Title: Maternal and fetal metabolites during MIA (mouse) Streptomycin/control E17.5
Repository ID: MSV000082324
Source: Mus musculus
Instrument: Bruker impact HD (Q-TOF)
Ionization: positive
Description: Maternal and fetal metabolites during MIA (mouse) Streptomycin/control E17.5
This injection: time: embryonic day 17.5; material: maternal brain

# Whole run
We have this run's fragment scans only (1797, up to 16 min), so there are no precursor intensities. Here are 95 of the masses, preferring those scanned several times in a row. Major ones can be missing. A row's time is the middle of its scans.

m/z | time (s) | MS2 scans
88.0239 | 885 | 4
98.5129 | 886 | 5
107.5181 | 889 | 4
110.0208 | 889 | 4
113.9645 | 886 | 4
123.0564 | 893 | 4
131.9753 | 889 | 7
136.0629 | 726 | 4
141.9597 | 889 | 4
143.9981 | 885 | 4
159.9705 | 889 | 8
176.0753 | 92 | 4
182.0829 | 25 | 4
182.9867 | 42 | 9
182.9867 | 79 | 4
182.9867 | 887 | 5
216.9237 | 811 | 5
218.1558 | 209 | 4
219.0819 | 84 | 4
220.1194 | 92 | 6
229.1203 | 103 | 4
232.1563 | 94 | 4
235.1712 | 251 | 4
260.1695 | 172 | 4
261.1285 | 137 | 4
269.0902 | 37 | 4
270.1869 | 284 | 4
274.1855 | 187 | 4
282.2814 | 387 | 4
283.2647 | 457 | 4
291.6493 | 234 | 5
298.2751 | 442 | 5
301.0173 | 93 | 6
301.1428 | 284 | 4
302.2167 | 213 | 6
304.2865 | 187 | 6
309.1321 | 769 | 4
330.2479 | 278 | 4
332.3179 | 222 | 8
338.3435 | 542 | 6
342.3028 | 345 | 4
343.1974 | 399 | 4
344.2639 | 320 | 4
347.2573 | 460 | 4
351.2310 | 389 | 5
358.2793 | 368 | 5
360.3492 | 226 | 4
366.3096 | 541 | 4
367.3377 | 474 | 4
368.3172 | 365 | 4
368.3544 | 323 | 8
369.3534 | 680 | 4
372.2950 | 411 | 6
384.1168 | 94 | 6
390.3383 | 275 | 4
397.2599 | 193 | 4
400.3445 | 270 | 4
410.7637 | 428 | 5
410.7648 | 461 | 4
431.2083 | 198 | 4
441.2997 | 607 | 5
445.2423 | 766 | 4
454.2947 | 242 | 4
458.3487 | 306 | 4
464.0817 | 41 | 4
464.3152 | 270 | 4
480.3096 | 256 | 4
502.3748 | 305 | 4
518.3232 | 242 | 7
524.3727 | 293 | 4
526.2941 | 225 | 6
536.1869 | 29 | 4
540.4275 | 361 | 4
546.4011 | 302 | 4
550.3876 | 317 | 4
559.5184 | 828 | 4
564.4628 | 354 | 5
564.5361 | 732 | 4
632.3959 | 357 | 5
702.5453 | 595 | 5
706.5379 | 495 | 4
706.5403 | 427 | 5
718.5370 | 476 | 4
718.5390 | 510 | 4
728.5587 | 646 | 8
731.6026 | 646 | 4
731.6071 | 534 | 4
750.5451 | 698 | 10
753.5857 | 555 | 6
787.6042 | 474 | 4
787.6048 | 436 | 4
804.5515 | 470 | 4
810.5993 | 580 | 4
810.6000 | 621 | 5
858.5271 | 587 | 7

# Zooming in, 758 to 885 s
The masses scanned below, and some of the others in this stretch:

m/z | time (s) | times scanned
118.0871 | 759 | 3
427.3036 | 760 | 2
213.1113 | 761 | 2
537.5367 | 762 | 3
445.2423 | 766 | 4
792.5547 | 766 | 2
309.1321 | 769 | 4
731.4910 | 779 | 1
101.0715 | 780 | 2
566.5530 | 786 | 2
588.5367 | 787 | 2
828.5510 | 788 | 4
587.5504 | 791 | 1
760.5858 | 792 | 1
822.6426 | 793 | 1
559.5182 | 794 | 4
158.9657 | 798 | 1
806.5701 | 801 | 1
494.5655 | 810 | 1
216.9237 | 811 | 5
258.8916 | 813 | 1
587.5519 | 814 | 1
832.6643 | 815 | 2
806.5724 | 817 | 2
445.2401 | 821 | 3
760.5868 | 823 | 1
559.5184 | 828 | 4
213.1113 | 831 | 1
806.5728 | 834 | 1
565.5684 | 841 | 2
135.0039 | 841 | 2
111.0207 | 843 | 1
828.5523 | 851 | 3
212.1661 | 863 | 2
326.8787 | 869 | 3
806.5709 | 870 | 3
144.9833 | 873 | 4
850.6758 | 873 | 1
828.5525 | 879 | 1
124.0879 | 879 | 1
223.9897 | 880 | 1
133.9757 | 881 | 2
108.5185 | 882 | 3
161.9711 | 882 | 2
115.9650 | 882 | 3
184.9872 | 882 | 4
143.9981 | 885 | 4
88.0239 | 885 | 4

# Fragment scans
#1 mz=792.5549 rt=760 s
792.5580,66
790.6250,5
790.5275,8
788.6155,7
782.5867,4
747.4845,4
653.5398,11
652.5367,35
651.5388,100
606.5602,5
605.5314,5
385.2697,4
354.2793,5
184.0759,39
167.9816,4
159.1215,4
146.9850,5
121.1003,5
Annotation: Composition C45H79NO8P+; not identified further. Confidence 1.00. Likely class: Glycerophospholipids.
Assigned peaks: 792.5580: C45H79NO8P+ (precursor); 651.5388: C43H71O4+; 184.0759: C12H10NO+; 146.9850: C4H4O4P+

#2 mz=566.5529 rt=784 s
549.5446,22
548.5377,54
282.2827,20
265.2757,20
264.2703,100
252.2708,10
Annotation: Level 3: Cer 18:1;O2/18:0 | C36H71NO3 | [M+H]+.
Assigned peaks: 264.2703: C18H34N+; 252.2708: C17H34N+

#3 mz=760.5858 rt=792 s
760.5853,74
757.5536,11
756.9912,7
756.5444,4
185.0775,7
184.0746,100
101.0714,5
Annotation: Lipid: PC 34:1 (C42H82NO8P, [M+H]+).
Assigned peaks: 760.5853: C42H83NO8P+ (precursor); 184.0746: C5H15NO4P+

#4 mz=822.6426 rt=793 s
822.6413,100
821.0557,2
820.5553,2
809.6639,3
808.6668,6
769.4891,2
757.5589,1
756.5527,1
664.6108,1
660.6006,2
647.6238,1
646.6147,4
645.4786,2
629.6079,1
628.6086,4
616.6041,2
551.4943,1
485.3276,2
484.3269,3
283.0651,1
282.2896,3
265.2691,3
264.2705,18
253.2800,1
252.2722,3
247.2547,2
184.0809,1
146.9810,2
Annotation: [M+Na]+ of HexCer 40:1;O3, C46H89NO9. This ion alone may not settle the call. Confidence 0.91.
Assigned peaks: 822.6413: C46H89NNaO9+ (precursor); 664.6108: C45H78NO2+; 660.6006: C42H78NO4+; 646.6147: C40H81NNaO3+; 629.6079: C39H81O5+; 628.6086: C42H78NO2+; 264.2705: C18H34N+; 146.9810: C3HNO6+•

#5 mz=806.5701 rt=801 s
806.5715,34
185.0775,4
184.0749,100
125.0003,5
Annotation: Lipid: PC 38:6 (C46H80NO8P, [M+H]+). Only the total of carbons and double bonds is known.
Assigned peaks: 806.5715: C46H81NO8P+ (precursor); 184.0749: C5H15NO4P+; 125.0003: C2H6O4P+

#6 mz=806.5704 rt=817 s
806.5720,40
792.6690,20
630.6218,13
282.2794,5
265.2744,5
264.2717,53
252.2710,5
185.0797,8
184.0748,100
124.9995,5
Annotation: Ion C46H81NO8P+, likely [M+H]+ of C46H80NO8P; structure open. Confidence 0.95. Likely class: Glycerophospholipids.
Assigned peaks: 806.5720: C46H81NO8P+ (precursor); 282.2794: C18H36NO+; 264.2717: C18H34N+; 252.2710: C17H34N+; 184.0748: C5H15NO4P+; 124.9995: C2H6O4P+

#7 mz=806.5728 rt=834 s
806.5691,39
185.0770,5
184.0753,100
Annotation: [M+H]+ of PC 38:6, C46H80NO8P (rule-based lipid annotation).
Assigned peaks: 806.5691: C46H81NO8P+ (precursor); 184.0753: C5H15NO4P+

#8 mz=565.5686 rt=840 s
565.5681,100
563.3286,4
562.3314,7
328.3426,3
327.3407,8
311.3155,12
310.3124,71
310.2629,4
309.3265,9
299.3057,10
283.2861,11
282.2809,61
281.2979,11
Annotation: Ion C36H73N2O2+, likely [M+H]+ of C36H72N2O2; structure open. Confidence 0.97.
Ranked candidates for C36H72N2O2 [M+H]+: 53% N-[2-(hexadecanoylamino)ethyl]octadecanamide, CCCCCCCCCCCCCCCCCC(=O)NCCNC(=O)CCCCCCCCCCCCCCC; 47% other
Assigned peaks: 565.5681: C36H73N2O2+ (precursor); 327.3407: C20H43N2O+; 310.3124: C20H40NO+; 309.3265: C20H41N2+; 299.3057: C18H39N2O+; 282.2809: C18H36NO+; 281.2979: C18H37N2+

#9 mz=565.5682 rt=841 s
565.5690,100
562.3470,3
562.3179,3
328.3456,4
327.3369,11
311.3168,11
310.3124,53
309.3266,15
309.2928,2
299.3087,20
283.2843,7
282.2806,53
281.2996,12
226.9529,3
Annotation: Ion C36H73N2O2+, likely [M+H]+ of C36H72N2O2; structure open. Confidence 0.97.
Ranked candidates for C36H72N2O2 [M+H]+: 53% N-[2-(hexadecanoylamino)ethyl]octadecanamide, CCCCCCCCCCCCCCCCCC(=O)NCCNC(=O)CCCCCCCCCCCCCCC; 47% other
Assigned peaks: 565.5690: C36H73N2O2+ (precursor); 327.3369: C20H43N2O+; 310.3124: C20H40NO+; 309.3266: C20H41N2+; 309.2928: C19H37N2O+; 299.3087: C18H39N2O+; 282.2806: C18H36NO+

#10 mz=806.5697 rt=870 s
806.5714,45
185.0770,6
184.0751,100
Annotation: Ion C46H81NO8P+, likely [M+H]+ of C46H80NO8P; structure open. Confidence 0.92. Likely class: Glycerophospholipids.
Assigned peaks: 806.5714: C46H81NO8P+ (precursor); 184.0751: C5H15NO4P+

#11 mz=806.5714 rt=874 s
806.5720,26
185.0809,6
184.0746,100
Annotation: Ion C46H81NO8P+, likely [M+H]+ of C46H80NO8P; structure open. Confidence 0.94. Likely class: Glycerophospholipids.
Assigned peaks: 806.5720: C46H81NO8P+ (precursor); 184.0746: C5H15NO4P+

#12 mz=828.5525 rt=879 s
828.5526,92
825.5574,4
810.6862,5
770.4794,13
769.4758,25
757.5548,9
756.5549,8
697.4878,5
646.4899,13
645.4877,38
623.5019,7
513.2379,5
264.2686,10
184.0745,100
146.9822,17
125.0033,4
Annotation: Tentative composition C46H80NNaO8P+. Confidence 0.63. Likely class: Glycerophospholipids.
Assigned peaks: 828.5526: C46H80NNaO8P+ (precursor); 770.4794: C42H70NNaO8P+ (C4H10 lost); 513.2379: C27H39NaO6P+; 146.9822: C2H5NaO4P+

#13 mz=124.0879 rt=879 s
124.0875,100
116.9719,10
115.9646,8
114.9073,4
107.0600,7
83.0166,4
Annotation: Likely inorganic or metal-containing ion. A better scan would help confirm this. Confidence 0.58.

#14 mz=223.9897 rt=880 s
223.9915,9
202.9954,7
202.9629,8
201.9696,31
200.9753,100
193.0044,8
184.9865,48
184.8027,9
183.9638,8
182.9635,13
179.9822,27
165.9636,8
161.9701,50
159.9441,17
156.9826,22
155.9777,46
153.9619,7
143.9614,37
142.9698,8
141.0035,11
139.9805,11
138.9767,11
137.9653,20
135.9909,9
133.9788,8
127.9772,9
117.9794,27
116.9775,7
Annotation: Likely inorganic or metal-containing ion. Confidence 0.80.

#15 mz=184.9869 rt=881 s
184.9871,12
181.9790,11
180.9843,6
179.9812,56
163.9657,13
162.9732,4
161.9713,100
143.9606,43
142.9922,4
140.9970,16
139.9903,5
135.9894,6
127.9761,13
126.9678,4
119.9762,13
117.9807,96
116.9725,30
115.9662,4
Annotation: Likely inorganic or metal-containing ion. Confidence 0.80.

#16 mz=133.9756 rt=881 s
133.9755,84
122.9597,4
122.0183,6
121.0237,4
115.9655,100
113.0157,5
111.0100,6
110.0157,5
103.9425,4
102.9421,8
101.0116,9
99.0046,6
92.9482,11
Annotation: Likely inorganic or metal-containing ion. Confidence 0.80.

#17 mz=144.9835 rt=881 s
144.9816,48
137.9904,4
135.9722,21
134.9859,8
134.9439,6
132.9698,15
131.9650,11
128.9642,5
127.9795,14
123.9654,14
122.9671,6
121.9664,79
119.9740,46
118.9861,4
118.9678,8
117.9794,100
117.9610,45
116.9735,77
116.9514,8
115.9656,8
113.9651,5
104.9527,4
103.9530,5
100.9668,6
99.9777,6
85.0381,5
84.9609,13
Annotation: Likely inorganic or metal-containing ion. Confidence 0.80.

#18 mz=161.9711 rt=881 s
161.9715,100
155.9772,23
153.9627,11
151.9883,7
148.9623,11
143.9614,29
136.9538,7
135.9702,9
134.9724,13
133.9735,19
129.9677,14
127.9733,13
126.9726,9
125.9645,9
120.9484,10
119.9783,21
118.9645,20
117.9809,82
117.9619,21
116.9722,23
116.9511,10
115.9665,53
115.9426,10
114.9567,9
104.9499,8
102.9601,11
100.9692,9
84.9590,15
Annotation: Likely inorganic or metal-containing ion. A better scan would help confirm this. Confidence 0.72.

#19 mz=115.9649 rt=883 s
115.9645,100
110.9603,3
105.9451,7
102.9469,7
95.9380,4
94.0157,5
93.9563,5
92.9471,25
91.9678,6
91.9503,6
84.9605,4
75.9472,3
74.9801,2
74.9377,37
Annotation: Likely inorganic or metal-containing ion. Confidence 0.80.

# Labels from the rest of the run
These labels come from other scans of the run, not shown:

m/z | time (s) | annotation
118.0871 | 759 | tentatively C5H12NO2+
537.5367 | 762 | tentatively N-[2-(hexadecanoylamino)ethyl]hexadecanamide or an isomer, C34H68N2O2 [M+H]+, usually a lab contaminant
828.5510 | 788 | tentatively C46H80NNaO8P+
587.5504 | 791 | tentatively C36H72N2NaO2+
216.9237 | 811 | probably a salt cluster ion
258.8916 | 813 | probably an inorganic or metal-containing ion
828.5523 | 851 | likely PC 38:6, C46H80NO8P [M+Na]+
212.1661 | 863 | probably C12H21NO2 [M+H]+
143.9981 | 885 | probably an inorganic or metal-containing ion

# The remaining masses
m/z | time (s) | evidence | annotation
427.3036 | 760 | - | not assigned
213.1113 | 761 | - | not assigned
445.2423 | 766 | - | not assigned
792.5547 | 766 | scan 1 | C45H79NO8P+
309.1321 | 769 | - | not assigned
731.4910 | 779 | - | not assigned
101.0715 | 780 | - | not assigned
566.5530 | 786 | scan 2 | Cer 18:1;O2/18:0, C36H71NO3 [M+H]+
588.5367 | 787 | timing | probably [M+Na]+ of the molecule that gives 566.5530 (Cer 18:1;O2/18:0)
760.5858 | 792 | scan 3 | PC 34:1, C42H82NO8P [M+H]+
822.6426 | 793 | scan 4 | likely HexCer 40:1;O3, C46H89NO9 [M+Na]+
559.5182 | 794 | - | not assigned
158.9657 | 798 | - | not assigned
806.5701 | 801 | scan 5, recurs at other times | PC 38:6, C46H80NO8P [M+H]+ (perhaps background, or a peak's tail)
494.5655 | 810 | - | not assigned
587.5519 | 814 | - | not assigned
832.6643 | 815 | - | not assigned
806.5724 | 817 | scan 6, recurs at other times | probably C46H80NO8P [M+H]+ (perhaps background, or a peak's tail)
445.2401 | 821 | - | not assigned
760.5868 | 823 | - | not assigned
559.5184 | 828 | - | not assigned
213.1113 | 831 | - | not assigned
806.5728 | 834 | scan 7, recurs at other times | PC 38:6, C46H80NO8P [M+H]+ (perhaps background, or a peak's tail)
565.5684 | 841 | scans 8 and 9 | probably C36H72N2O2 [M+H]+
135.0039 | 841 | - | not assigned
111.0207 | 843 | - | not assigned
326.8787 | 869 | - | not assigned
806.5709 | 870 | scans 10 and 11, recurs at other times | probably C46H80NO8P [M+H]+ (perhaps background, or a peak's tail)
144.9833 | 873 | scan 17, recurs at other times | probably an inorganic or metal-containing ion (perhaps background, or a peak's tail)
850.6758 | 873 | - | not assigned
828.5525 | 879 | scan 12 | tentatively C46H80NNaO8P+
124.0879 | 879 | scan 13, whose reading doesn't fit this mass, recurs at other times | not assigned (perhaps background, or a peak's tail)
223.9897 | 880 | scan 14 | probably an inorganic or metal-containing ion
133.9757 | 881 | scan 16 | probably an inorganic or metal-containing ion
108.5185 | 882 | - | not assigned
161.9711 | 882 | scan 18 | probably an inorganic or metal-containing ion
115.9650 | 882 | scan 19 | probably an inorganic or metal-containing ion
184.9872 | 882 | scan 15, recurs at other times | probably an inorganic or metal-containing ion (perhaps background, or a peak's tail)
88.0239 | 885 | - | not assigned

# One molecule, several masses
- At 786 s, 2 masses probably come from one molecule, Cer 18:1;O2/18:0 (C36H71NO3): 566.5530 [M+H]+ and 588.5367 [M+Na]+.